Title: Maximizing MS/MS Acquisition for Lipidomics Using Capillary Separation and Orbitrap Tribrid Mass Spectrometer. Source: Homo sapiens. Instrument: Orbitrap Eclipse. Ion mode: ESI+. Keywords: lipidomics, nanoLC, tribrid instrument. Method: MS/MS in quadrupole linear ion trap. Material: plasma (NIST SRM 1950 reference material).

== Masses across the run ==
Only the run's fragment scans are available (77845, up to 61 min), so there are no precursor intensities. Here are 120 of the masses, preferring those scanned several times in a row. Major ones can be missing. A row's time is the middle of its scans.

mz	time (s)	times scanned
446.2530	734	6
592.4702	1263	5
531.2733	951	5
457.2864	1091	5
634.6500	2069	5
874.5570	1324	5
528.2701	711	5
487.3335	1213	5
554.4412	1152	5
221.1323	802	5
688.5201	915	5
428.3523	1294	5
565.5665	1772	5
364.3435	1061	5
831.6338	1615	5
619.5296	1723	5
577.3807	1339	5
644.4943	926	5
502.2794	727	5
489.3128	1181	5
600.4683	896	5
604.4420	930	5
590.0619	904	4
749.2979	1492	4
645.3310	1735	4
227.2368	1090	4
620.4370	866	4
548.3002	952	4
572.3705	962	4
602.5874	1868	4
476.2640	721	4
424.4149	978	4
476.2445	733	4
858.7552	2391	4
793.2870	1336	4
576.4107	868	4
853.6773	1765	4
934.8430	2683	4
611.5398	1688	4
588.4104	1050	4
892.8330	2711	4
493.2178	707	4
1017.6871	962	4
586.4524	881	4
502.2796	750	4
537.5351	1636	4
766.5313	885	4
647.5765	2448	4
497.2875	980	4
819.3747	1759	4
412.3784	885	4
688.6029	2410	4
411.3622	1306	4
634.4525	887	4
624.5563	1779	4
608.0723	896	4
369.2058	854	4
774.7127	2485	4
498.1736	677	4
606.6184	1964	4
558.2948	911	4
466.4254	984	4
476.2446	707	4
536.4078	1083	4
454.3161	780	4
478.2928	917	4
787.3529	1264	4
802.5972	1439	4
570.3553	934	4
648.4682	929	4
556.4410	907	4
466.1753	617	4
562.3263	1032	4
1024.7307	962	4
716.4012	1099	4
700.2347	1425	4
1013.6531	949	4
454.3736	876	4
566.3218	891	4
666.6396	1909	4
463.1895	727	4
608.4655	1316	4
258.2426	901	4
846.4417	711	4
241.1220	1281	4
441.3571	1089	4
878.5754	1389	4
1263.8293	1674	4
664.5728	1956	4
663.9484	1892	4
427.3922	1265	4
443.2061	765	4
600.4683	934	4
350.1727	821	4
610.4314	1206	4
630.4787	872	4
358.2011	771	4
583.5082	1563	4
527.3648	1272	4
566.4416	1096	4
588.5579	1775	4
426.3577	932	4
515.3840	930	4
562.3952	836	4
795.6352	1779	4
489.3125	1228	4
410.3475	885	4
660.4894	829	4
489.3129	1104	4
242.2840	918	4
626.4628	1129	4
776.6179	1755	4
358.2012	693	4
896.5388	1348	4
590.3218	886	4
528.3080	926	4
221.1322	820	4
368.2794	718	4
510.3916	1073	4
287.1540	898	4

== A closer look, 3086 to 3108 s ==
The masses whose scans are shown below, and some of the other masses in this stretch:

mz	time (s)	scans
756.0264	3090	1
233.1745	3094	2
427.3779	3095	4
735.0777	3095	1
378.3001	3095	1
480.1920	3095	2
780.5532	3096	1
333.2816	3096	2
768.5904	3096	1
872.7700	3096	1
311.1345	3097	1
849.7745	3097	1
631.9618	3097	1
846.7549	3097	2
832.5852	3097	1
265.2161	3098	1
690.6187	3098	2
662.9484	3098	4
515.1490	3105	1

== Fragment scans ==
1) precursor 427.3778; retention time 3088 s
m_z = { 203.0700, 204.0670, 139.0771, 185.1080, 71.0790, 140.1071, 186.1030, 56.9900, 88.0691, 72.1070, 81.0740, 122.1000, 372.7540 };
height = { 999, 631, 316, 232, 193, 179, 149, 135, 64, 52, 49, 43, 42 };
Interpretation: Tentative composition C26H51O4+. Some main peaks are unassigned, so the spectrum may be mixed.

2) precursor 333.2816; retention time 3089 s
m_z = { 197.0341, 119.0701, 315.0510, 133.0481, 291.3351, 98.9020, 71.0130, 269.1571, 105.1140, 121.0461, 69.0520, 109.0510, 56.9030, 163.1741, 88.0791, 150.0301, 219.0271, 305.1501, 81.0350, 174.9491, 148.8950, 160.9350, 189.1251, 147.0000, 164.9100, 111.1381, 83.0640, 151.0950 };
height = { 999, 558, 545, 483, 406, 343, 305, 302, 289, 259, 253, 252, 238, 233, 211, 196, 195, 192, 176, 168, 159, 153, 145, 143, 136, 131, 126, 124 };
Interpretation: Unknown.

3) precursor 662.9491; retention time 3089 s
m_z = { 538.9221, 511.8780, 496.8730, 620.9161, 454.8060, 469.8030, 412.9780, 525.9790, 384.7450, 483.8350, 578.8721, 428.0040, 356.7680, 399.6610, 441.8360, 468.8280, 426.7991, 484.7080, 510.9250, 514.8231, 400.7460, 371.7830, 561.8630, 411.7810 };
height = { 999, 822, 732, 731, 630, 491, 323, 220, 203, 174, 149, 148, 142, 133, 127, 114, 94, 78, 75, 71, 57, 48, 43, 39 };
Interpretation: Likely inorganic or metal-containing ion.

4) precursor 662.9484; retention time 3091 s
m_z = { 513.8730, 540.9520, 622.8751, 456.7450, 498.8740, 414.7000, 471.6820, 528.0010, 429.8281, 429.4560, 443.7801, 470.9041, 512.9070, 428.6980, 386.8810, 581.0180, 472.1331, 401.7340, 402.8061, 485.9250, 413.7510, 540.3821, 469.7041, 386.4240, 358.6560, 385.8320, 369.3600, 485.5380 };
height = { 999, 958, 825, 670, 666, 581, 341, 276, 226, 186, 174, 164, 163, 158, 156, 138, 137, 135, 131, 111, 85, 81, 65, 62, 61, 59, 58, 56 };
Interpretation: Likely inorganic or metal-containing ion.

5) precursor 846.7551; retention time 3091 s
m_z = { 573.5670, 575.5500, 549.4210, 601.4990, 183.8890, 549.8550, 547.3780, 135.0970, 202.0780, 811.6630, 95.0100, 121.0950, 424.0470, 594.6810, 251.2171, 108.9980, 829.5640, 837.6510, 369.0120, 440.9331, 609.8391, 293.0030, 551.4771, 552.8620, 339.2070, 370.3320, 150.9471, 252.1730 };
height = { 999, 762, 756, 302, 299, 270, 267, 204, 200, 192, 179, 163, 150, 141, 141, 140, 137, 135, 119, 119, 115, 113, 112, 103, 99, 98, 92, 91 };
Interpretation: Tentative composition C53H100NO6+. Some main peaks are unassigned, so the spectrum may be mixed.

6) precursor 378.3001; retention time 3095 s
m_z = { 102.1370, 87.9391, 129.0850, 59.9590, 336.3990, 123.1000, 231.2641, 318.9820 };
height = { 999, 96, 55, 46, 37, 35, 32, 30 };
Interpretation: Tentative composition C23H40NO3+. Some main peaks are unassigned, so the spectrum may be mixed.

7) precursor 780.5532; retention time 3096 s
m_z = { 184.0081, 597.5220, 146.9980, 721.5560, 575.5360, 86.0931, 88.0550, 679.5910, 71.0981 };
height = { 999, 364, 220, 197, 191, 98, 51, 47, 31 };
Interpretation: Tentative composition C44H79NO8P+.

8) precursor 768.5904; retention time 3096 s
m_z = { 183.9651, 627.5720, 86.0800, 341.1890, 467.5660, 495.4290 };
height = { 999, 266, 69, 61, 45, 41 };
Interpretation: Tentative composition C44H83NO7P+.

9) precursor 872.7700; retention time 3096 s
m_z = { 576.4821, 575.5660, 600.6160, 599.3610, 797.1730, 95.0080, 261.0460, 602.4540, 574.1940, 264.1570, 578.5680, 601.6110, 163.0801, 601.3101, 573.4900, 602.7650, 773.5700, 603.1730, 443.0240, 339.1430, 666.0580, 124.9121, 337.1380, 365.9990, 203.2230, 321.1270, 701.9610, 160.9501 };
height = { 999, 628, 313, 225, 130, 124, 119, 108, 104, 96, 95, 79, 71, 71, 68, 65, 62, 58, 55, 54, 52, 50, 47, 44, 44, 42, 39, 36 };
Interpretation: Tentative composition C55H102NO6+. Some main peaks are unassigned, so the spectrum may be mixed.

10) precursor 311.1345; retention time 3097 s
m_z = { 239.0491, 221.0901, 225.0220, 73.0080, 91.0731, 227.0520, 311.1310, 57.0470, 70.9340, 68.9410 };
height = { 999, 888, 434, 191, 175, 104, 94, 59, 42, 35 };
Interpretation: Likely siloxane background ion. A better scan would help confirm this.

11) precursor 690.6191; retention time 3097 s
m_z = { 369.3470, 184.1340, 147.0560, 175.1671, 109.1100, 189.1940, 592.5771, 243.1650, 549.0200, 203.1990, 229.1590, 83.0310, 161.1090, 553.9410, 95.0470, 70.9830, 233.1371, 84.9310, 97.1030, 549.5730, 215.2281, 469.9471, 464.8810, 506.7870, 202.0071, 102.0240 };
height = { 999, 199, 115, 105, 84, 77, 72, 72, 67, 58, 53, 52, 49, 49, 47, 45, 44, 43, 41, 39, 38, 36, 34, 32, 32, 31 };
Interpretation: Tentative composition C47H80NO2+. Some main peaks are unassigned, so the spectrum may be mixed.

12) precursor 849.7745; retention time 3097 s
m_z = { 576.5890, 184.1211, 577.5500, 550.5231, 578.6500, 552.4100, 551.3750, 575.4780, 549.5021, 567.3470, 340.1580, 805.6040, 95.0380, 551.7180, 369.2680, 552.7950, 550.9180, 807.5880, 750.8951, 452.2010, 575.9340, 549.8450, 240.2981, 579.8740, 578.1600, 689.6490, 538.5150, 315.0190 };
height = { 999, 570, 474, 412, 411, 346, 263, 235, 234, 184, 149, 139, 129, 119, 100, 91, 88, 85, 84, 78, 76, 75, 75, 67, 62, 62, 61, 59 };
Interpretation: Tentative composition C53H102NO6+. What was isolated is the M+1 isotope of that ion.

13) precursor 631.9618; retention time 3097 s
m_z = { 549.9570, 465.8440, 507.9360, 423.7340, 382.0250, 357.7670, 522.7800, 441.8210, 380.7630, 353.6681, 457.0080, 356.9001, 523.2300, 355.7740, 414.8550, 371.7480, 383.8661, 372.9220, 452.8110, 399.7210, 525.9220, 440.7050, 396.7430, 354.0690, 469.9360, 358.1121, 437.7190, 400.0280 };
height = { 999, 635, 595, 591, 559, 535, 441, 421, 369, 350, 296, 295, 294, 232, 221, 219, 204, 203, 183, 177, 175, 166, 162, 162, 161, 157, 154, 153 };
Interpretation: Likely inorganic or metal-containing ion.

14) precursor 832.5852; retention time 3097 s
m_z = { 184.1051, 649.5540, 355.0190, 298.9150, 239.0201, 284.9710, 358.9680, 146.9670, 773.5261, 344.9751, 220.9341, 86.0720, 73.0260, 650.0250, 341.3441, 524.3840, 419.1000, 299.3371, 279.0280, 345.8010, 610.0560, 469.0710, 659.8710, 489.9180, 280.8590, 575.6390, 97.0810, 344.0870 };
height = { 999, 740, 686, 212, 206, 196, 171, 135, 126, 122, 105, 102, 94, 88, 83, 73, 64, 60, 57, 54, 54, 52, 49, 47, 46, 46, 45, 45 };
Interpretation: Tentative composition C48H83NO8P+. A better scan would help confirm this.

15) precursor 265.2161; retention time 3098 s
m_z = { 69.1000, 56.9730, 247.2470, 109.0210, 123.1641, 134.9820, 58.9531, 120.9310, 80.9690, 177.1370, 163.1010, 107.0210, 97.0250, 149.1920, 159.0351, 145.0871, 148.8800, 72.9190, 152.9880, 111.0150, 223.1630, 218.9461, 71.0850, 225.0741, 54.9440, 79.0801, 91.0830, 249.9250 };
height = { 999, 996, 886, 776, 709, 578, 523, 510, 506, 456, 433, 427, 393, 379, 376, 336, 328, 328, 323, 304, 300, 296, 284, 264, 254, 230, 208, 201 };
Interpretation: No confident match or formula.

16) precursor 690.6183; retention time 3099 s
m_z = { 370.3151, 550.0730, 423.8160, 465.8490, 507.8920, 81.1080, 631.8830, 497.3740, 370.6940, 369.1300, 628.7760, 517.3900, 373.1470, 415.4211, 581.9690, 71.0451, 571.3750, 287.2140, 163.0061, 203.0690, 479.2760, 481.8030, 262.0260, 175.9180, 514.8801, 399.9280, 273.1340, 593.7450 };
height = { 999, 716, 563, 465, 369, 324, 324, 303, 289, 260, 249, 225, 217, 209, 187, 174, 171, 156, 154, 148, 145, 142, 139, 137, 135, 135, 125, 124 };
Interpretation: Tentative composition C47H80NO2+. A better scan would help confirm this. Some main peaks are unassigned, so the spectrum may be mixed.

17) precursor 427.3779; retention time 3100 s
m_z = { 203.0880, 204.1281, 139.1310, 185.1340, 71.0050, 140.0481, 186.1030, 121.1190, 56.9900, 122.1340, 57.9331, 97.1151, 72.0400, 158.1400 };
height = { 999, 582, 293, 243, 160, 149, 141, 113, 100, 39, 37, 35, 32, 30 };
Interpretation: The ion is C26H51O4+. A better scan would help confirm this. Some main peaks are unassigned, so the spectrum may be mixed.

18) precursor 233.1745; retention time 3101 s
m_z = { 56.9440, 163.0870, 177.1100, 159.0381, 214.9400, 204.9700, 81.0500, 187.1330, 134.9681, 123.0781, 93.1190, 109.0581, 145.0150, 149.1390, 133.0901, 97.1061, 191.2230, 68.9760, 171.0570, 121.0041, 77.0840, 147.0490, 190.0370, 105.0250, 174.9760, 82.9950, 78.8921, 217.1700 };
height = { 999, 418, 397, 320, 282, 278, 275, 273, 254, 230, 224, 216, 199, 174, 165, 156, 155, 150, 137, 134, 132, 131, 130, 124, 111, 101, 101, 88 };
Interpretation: Mass differences fit C2H6O to 187.1330.

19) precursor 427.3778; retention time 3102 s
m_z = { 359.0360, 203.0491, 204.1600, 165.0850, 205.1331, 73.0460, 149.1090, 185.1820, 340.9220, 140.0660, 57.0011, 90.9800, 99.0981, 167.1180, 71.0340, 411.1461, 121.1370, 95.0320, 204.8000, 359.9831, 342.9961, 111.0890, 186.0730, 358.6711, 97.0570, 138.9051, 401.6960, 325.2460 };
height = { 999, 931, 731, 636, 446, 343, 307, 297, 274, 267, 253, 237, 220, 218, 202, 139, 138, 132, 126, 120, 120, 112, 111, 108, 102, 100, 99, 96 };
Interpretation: The ion is C26H51O4+. A better scan would help confirm this. Some main peaks are unassigned, so the spectrum may be mixed.

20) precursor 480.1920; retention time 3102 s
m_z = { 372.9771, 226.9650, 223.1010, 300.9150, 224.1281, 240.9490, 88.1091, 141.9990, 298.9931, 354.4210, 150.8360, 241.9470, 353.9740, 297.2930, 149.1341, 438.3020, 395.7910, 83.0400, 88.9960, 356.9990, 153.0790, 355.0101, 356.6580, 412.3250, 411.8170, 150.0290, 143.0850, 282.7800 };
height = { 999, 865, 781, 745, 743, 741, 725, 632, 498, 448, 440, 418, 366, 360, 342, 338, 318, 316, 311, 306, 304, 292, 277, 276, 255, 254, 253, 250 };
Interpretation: Unknown.

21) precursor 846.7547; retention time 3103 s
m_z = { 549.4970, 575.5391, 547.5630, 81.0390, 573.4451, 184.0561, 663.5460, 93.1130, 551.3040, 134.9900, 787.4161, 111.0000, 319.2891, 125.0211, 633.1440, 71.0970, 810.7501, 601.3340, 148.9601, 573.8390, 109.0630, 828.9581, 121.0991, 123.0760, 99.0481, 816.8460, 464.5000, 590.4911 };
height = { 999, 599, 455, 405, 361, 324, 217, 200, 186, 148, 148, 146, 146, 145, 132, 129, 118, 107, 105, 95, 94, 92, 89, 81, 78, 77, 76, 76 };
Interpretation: Tentative composition C53H100NO6+.

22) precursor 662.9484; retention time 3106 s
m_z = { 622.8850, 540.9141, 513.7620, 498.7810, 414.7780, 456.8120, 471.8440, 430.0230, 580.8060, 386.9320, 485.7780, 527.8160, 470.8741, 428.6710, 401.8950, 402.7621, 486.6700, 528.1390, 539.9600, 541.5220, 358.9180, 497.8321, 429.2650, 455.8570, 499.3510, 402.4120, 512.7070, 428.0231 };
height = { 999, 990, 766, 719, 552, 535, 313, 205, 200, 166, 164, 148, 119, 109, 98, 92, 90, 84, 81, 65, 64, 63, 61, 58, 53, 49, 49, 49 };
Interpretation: Likely inorganic or metal-containing ion.

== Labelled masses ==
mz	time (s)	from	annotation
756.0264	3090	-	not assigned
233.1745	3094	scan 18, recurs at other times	not assigned (perhaps background, or a peak's tail)
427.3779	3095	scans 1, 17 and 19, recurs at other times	tentatively C26H51O4+ (the spectrum may be mixed) (perhaps background, or a peak's tail)
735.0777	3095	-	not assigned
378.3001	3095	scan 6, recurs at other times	tentatively C23H40NO3+ (the spectrum may be mixed) (perhaps background, or a peak's tail)
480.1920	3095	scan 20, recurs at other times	not assigned (perhaps background, or a peak's tail)
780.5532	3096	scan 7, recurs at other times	tentatively C44H79NO8P+ (perhaps background, or a peak's tail)
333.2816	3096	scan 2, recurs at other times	not assigned (perhaps background, or a peak's tail)
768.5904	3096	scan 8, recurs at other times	tentatively C44H83NO7P+ (perhaps background, or a peak's tail)
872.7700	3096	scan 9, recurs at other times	tentatively C55H102NO6+ (the spectrum may be mixed) (perhaps background, or a peak's tail)
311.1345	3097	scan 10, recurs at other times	probably a siloxane background ion (perhaps background, or a peak's tail)
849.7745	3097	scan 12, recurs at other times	perhaps an isotope peak of C53H102NO6+ (perhaps background, or a peak's tail)
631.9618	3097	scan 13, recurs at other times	probably an inorganic or metal-containing ion (perhaps background, or a peak's tail)
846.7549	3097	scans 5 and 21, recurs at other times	tentatively C53H100NO6+ (the spectrum may be mixed) (perhaps background, or a peak's tail)
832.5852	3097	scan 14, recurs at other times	tentatively C48H83NO8P+ (perhaps background, or a peak's tail)
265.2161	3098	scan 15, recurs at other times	not assigned (perhaps background, or a peak's tail)
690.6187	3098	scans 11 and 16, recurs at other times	tentatively C47H80NO2+ (the spectrum may be mixed) (perhaps background, or a peak's tail)
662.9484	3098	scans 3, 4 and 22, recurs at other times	probably an inorganic or metal-containing ion (perhaps background, or a peak's tail)
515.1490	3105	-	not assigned